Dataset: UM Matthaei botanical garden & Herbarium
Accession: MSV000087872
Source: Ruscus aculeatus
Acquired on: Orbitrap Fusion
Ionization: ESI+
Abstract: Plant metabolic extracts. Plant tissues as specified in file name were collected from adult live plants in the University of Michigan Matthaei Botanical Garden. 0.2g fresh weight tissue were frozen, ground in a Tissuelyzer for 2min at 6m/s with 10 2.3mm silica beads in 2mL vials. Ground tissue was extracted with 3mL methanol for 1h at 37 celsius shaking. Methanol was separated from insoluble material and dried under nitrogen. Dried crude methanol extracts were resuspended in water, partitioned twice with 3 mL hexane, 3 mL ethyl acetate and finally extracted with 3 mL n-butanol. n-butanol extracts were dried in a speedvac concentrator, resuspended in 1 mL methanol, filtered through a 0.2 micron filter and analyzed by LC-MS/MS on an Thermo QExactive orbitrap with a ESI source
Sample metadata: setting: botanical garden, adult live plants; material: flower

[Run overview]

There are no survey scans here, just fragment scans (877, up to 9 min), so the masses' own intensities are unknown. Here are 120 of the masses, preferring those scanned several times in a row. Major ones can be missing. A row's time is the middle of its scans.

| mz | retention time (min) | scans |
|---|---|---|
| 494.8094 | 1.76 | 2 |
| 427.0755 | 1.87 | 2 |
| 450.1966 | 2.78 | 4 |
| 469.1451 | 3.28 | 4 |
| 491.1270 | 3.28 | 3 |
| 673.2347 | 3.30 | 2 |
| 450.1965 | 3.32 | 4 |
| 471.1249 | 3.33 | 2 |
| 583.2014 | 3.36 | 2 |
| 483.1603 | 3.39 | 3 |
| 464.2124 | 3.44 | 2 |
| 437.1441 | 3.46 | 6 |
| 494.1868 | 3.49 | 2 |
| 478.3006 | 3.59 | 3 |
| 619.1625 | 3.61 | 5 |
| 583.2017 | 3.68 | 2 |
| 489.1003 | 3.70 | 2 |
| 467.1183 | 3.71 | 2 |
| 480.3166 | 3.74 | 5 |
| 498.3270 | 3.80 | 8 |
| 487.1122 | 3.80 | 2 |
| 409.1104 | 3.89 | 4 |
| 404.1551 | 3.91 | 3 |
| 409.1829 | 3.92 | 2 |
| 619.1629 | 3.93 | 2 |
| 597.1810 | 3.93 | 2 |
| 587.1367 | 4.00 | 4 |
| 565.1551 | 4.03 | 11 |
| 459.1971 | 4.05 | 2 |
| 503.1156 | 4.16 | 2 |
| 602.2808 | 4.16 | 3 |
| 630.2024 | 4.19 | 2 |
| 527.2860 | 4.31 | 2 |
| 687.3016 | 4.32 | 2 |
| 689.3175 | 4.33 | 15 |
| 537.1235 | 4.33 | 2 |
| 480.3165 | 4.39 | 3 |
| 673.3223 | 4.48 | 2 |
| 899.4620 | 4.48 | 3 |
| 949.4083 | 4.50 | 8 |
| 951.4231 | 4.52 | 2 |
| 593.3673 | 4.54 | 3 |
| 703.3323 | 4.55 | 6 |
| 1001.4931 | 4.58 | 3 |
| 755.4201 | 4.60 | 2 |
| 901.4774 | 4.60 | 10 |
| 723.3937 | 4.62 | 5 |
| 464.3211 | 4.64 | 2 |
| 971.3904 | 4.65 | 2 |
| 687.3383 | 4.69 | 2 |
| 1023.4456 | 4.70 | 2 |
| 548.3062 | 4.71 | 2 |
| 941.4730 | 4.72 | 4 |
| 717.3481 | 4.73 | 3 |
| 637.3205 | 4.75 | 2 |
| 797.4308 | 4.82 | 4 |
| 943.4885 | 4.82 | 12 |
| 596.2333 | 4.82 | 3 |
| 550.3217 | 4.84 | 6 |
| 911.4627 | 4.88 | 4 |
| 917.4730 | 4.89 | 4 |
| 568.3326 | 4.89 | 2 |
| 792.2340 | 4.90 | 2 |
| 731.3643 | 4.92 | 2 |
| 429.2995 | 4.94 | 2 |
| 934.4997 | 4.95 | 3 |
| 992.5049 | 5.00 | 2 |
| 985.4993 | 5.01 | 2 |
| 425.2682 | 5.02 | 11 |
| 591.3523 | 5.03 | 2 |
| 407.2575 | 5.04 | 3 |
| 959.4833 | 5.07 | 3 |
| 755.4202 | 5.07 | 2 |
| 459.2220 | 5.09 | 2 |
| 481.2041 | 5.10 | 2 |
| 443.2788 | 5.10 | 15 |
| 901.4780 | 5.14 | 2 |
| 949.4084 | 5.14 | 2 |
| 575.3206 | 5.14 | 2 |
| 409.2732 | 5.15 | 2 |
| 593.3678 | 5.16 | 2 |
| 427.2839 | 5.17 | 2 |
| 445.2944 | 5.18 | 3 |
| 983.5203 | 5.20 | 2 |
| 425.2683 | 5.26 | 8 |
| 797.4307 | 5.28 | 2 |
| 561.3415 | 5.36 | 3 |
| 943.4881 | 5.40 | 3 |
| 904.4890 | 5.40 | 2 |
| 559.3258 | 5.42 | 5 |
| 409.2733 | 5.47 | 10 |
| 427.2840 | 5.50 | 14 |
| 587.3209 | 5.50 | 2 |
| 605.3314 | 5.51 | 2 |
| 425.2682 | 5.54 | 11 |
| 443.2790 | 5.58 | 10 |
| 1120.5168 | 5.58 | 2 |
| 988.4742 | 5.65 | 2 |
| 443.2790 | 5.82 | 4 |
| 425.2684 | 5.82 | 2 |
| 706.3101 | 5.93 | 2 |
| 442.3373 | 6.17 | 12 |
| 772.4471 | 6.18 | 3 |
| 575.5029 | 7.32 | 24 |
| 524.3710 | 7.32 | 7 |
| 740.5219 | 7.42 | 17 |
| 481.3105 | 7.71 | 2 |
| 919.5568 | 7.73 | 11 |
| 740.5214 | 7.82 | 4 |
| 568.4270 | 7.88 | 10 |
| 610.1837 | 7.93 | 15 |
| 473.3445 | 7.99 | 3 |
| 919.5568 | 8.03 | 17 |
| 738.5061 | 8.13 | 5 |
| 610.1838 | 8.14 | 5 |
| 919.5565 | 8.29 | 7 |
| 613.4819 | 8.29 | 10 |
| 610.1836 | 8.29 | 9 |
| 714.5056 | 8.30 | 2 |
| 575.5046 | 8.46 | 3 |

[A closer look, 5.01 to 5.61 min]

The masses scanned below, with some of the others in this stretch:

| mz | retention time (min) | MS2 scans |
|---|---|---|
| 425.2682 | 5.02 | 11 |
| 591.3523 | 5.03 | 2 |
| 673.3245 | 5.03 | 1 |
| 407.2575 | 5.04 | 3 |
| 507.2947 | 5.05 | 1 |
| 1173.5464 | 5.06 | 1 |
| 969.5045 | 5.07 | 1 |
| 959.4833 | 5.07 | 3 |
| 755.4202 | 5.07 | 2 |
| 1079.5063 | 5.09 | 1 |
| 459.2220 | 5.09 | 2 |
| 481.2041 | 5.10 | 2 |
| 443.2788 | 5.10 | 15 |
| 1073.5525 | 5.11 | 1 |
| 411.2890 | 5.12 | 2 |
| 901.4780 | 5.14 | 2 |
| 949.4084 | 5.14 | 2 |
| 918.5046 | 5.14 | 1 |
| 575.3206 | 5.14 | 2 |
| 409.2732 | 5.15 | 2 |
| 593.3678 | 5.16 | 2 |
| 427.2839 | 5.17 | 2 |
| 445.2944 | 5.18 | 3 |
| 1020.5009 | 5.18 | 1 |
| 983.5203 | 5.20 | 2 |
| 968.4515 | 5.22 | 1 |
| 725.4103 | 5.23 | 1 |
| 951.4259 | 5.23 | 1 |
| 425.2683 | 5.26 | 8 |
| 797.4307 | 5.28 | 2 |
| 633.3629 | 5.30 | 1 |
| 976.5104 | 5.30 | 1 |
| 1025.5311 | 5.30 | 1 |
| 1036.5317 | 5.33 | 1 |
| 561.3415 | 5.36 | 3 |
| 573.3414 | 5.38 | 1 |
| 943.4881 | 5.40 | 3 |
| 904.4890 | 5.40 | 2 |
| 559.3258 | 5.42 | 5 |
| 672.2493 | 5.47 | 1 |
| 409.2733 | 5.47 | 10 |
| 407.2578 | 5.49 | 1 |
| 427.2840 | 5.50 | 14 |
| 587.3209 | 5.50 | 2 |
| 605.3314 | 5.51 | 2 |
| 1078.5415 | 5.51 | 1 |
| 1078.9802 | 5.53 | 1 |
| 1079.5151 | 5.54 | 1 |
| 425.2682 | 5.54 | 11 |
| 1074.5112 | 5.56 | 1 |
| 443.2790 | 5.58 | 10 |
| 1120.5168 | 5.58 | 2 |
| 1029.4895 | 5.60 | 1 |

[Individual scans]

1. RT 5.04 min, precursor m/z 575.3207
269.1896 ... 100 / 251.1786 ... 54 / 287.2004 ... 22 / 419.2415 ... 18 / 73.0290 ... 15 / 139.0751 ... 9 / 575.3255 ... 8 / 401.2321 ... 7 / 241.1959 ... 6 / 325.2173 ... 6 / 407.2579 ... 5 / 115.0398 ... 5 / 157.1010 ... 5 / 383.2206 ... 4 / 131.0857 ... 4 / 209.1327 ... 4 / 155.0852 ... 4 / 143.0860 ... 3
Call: Assigned ions: 401.2321 C24H33O5+, 287.2004 C19H27O2+, 269.1896 C19H25O+, 251.1786 C19H23+, 139.0751 C8H11O2+, 73.0290 C3H5O2+. Composition C32H47O9+; not identified further.

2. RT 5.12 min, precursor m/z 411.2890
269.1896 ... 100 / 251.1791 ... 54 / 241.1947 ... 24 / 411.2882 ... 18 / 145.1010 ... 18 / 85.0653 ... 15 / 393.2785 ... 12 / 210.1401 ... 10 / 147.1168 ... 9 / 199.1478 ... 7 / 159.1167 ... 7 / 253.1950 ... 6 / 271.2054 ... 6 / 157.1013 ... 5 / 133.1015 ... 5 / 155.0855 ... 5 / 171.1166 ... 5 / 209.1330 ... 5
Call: Peaks explained: 269.1896 C19H25O+, 251.1791 C19H23+. Composition C27H39O3+; not identified further.

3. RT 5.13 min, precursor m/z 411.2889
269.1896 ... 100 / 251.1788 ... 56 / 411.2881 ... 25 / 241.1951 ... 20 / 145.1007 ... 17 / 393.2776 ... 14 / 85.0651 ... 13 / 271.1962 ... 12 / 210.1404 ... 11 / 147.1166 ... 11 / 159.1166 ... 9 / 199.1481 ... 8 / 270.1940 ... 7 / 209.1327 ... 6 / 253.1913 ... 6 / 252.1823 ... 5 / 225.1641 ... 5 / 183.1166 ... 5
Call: Assigned ions: 269.1896 C19H25O+, 251.1788 C19H23+, 241.1951 C18H25+, 145.1007 C11H13+. Composition C27H39O3+; not identified further.

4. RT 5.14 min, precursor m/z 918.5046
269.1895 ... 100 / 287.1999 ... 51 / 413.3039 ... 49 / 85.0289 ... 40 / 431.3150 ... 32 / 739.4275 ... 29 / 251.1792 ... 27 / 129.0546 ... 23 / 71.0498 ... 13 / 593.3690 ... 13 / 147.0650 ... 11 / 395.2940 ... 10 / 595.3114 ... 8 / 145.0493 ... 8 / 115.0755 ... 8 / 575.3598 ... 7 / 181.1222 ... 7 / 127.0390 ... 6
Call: Ion C45H76NO18+, likely [M+NH4]+ of C45H72O18; structure open.
Ranked candidates for C45H72O18 [M+NH4]+: CC1CCC2(OC1)OC1CC3C4CC=C5CC(OC6OC(CO)C(O)C(OC7OC(CO)C(O)C(O)C7O)C6OC6OC(C)C(O)C(O)C6O)CC(O)C5(C)C4CCC3(C)C1C2C, p=18%; CC1CCC2(OC1)OC1CC3C4CC=C5CC(OC6OC(C)C(O)C(O)C6OC6OC(CO)C(O)C(OC7OC(CO)C(O)C(O)C7O)C6O)CCC5(C)C4CCC3(C)C1(O)C2C, p=4%; none of these, p=78%

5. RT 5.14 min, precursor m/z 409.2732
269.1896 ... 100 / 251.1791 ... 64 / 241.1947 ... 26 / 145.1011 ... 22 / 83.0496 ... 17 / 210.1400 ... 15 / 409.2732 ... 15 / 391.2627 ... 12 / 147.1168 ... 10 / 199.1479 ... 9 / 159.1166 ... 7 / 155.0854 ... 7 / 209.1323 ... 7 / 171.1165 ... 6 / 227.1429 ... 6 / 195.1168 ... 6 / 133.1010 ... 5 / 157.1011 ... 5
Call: Composition C27H37O3+; not identified further.

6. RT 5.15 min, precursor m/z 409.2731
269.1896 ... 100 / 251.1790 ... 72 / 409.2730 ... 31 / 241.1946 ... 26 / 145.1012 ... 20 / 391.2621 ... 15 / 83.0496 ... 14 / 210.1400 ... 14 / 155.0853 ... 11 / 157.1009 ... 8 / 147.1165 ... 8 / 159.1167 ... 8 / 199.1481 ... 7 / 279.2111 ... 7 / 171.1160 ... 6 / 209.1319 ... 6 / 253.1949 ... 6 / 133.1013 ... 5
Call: Composition C27H37O3+; not identified further.

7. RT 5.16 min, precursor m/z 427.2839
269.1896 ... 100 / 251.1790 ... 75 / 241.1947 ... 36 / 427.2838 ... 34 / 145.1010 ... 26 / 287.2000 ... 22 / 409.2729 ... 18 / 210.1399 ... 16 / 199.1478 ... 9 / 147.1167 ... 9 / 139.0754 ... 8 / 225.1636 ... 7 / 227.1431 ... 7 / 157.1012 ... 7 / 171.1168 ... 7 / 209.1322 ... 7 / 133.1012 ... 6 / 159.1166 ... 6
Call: Composition C27H39O4+; not identified further.

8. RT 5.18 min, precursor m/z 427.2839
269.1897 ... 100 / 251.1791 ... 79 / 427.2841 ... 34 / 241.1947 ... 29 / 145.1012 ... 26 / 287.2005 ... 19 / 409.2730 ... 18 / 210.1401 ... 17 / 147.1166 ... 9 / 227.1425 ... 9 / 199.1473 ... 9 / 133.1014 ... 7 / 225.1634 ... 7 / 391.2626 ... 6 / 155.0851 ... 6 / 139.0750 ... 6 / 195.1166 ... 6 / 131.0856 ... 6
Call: Fragments: 409.2730 C27H37O3+, 287.2005 C19H27O2+, 269.1897 C19H25O+, 251.1791 C19H23+, 241.1947 C18H25+, 145.1012 C11H13+. Composition C27H39O4+; not identified further.

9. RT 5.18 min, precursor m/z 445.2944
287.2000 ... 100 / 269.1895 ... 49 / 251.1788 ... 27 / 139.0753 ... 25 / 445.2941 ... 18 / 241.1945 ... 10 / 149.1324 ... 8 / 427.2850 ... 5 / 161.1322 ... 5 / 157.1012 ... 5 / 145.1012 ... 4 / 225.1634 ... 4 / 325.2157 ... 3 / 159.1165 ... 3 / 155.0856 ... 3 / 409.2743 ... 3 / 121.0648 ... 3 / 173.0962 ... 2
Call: Fragments: 287.2000 C19H27O2+, 269.1895 C19H25O+, 251.1788 C19H23+, 139.0753 C8H11O2+. Composition C27H41O5+; not identified further.

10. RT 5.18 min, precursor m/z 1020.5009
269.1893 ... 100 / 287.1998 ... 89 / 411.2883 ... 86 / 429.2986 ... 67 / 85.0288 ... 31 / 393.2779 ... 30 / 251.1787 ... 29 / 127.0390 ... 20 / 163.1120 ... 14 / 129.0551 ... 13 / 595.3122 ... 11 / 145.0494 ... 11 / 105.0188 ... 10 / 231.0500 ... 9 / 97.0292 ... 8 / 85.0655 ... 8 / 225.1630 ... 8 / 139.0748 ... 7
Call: Fragment formulas: 287.1998 C19H27O2+, 269.1893 C19H25O+. Ion C48H78NO22+, likely [M+NH4]+ of C48H74O22; structure open.

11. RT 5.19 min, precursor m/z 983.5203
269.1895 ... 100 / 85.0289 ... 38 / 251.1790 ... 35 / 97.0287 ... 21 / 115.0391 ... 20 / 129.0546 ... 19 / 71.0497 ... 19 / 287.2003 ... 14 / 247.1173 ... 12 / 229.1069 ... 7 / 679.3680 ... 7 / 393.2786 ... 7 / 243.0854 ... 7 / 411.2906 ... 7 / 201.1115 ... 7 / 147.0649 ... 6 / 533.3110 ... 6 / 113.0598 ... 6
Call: Ion C50H79O19+, likely [M+H]+ of C50H78O19; structure open.

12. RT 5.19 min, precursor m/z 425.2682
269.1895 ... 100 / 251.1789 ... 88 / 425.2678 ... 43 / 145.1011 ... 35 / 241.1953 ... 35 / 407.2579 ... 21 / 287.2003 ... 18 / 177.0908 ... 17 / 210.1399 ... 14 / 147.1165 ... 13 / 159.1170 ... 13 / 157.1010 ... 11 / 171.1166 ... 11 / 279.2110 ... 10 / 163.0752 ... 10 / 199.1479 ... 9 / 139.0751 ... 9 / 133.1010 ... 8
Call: Assigned product ions: 269.1895 C19H25O+, 251.1789 C19H23+, 241.1953 C18H25+, 145.1011 C11H13+. Composition C27H37O4+; not identified further.

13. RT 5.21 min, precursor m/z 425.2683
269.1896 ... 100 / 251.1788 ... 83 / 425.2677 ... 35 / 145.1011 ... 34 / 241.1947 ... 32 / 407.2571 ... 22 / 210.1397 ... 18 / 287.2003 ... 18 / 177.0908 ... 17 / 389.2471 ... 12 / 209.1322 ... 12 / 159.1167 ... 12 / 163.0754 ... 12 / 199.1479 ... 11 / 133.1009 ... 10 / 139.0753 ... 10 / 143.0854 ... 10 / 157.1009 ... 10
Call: Composition C27H37O4+; not identified further.

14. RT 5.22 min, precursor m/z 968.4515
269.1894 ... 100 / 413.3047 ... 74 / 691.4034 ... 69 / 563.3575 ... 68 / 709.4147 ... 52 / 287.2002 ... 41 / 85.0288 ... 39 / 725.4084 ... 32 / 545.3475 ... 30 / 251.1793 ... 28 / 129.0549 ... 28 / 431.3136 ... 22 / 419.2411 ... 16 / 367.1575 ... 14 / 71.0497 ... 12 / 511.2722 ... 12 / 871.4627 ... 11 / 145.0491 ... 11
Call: Assigned product ions: 563.3575 C32H51O8+, 413.3047 C27H41O3+, 287.2002 C19H27O2+, 269.1894 C19H25O+. Tentative composition C44H74NO20S+.

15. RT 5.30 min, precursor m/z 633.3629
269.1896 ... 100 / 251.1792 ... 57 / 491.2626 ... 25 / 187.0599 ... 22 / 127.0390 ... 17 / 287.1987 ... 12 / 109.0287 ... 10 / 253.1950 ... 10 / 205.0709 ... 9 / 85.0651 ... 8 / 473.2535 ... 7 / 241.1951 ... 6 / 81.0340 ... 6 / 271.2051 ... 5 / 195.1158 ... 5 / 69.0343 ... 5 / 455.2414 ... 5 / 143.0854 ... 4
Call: Ion C35H53O10+, likely [M+H]+ of C35H52O10; structure open.

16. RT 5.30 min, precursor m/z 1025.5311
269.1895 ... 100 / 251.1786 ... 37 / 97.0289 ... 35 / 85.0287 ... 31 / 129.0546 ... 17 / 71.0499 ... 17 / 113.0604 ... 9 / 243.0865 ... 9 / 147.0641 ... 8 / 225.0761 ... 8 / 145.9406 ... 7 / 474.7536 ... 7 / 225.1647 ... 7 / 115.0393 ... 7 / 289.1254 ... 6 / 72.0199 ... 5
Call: Tentative composition C52H81O20+.

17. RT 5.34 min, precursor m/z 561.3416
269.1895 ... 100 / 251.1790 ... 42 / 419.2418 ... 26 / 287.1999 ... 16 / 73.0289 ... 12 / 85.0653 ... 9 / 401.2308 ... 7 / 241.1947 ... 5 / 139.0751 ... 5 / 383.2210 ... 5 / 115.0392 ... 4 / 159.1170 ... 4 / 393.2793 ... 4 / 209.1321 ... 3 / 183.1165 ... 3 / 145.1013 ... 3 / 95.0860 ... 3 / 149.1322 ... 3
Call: Composition C32H49O8+; not identified further.

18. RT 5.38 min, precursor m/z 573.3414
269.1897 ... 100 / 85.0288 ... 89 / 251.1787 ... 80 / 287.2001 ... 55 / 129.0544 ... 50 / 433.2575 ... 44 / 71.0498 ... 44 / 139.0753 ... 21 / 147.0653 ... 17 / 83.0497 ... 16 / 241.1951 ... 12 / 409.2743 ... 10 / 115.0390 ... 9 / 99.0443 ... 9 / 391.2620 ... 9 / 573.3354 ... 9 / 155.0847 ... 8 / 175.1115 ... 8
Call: Ion C33H49O8+, likely [M+H]+ of C33H48O8; structure open.

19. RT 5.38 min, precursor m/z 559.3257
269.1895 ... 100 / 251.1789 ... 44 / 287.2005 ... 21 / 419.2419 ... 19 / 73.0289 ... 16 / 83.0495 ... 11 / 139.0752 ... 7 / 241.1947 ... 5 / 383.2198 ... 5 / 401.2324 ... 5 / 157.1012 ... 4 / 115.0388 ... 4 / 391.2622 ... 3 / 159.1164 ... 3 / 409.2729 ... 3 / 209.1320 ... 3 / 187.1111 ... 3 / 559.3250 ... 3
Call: Composition C32H47O8+; not identified further.

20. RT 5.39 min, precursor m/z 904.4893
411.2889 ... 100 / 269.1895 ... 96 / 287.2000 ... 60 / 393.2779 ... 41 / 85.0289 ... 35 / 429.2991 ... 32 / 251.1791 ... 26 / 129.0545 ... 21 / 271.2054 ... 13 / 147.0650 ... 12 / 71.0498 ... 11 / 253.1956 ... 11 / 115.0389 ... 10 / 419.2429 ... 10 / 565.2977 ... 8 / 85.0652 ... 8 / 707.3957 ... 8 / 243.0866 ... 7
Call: Ion C44H74NO18+, likely [M+NH4]+ of C44H70O18; structure open. Likely class: Steroids and steroid derivatives.

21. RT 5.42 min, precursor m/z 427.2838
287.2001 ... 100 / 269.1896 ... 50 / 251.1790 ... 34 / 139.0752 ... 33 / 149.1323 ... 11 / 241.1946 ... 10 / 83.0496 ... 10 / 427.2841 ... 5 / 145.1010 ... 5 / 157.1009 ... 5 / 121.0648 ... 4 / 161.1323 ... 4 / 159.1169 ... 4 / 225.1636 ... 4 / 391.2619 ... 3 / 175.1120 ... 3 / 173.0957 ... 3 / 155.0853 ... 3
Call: Assigned product ions: 287.2001 C19H27O2+, 269.1896 C19H25O+, 251.1790 C19H23+, 241.1946 C18H25+, 149.1323 C11H17+, 139.0752 C8H11O2+. Composition C27H39O4+; not identified further.

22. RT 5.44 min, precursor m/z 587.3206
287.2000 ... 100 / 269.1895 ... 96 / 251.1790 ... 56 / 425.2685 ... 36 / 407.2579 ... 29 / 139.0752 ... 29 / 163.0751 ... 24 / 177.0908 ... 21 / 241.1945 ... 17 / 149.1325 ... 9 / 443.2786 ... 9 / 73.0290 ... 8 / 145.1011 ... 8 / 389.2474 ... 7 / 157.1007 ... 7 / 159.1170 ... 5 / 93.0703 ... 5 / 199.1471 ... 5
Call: Neutral losses: C6H10O5 to 425.2685, C6H12O6 to 407.2579. Assigned product ions: 425.2685 C27H37O4+, 287.2000 C19H27O2+, 269.1895 C19H25O+, 251.1790 C19H23+. Tentative composition C33H47O9+.

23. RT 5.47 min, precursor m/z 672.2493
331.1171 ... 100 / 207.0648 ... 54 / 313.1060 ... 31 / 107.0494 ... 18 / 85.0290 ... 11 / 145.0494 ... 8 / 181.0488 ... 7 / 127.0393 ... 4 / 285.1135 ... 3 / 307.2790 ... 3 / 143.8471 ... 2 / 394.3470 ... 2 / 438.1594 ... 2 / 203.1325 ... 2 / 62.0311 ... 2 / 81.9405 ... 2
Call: Ion C30H42NO16+, likely [M+NH4]+ of C30H38O16; structure open.

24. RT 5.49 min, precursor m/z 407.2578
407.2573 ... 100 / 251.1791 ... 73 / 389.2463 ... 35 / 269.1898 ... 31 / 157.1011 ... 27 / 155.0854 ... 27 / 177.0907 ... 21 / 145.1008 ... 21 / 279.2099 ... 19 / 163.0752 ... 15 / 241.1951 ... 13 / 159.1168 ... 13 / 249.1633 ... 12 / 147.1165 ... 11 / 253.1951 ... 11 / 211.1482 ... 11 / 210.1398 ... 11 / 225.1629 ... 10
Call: Composition C27H35O3+; not identified further.
Ranked candidates for C27H38O5 [M+H-2H2O]+: C=C1C(=CC=C2CCCC3(C)C2CCC3C(C)C2CC=C(CO)C(=O)O2)CC(O)CC1O, p=20%; none of these, p=80%

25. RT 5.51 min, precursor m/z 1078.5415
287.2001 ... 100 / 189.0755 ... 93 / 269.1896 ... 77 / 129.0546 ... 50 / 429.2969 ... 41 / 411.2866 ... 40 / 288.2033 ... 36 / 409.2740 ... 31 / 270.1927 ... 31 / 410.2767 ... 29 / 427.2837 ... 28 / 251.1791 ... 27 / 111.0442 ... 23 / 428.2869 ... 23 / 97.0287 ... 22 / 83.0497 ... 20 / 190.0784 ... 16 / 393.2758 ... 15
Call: Fragment formulas: 287.2001 C19H27O2+, 189.0755 C8H13O5+. Composition C51H84NO23+; not identified further.

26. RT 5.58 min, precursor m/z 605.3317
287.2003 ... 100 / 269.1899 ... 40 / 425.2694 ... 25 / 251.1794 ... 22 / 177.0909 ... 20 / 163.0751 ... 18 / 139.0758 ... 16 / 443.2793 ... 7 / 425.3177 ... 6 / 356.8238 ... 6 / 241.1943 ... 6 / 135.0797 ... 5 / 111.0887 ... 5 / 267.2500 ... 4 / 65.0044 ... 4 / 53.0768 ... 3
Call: Fragment formulas: 425.2694 C27H37O4+, 287.2003 C19H27O2+, 269.1899 C19H25O+. Composition C33H49O10+; not identified further. Likely class: Steroids and steroid derivatives.

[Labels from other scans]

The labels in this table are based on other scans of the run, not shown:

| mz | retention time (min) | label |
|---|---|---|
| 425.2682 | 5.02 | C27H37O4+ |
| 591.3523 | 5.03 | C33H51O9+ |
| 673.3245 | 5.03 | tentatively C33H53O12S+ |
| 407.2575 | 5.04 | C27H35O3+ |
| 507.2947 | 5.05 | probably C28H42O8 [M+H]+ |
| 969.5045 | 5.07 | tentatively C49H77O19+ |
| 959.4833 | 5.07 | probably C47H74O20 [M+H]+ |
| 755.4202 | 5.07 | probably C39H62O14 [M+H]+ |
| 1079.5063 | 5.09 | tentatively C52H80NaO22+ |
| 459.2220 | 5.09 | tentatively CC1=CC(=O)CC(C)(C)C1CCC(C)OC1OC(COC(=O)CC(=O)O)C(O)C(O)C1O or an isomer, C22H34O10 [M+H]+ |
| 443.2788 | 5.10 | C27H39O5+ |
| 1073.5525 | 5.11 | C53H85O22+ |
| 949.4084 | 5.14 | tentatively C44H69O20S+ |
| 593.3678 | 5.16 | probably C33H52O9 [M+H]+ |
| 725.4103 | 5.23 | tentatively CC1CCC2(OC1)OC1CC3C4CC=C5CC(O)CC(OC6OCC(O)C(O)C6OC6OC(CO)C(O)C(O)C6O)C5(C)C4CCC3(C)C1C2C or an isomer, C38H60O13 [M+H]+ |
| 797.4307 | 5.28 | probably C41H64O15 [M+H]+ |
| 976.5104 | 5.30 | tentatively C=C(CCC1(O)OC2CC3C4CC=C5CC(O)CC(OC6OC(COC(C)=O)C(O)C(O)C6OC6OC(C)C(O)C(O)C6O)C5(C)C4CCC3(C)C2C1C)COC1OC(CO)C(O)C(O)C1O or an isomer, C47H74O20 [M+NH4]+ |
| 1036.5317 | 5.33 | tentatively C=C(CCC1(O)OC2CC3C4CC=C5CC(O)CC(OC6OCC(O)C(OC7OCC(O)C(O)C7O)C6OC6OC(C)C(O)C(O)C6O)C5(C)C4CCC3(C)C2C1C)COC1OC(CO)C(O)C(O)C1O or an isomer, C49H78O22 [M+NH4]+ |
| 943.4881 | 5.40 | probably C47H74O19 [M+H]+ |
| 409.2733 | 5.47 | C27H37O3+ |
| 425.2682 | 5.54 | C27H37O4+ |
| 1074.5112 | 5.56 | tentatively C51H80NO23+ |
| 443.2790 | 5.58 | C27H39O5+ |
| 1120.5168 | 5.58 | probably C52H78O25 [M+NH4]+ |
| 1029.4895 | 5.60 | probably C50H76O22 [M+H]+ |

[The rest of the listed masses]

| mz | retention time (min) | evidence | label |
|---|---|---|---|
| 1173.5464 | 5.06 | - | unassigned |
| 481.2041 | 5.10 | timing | probably [M+Na]+ of the molecule that gives 459.2220 (C22H34O10) |
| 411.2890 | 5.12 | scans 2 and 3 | C27H39O3+ |
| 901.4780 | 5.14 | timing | probably [M+H]+ of the molecule that gives 918.5046 (C45H72O18) |
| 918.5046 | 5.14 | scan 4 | probably C45H72O18 [M+NH4]+ |
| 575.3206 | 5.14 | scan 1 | C32H47O9+ |
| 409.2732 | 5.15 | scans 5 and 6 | C27H37O3+ |
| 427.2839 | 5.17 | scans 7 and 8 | C27H39O4+ |
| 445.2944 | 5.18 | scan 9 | C27H41O5+ |
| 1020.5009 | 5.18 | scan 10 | probably C48H74O22 [M+NH4]+ |
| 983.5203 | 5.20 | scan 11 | probably C50H78O19 [M+H]+ |
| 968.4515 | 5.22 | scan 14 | tentatively C44H74NO20S+ |
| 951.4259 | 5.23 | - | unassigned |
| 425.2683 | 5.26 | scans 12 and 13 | C27H37O4+ |
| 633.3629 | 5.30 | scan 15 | probably C35H52O10 [M+H]+ |
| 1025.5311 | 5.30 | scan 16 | tentatively C52H81O20+ |
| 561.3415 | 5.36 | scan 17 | C32H49O8+ |
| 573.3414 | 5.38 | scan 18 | probably C33H48O8 [M+H]+ |
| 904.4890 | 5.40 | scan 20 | probably C44H70O18 [M+NH4]+ |
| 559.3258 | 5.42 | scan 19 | C32H47O8+ |
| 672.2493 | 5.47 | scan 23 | probably C30H38O16 [M+NH4]+ |
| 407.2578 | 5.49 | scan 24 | C27H35O3+ |
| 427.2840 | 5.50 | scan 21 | C27H39O4+ |
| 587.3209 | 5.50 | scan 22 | tentatively C33H47O9+ |
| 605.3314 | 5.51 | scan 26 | C33H49O10+ |
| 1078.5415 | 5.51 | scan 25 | C51H84NO23+ |
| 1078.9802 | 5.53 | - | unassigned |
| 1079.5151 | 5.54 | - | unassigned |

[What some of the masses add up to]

- At 5.09 min, 2 masses probably come from one molecule, tentatively CC1=CC(=O)CC(C)(C)C1CCC(C)OC1OC(COC(=O)CC(=O)O)C(O)C(O)C1O or an isomer (C22H34O10): 459.2220 [M+H]+ and 481.2041 [M+Na]+.
- At 5.14 min, 2 masses probably come from one molecule, C45H72O18: 918.5046 [M+NH4]+ and 901.4780 [M+H]+.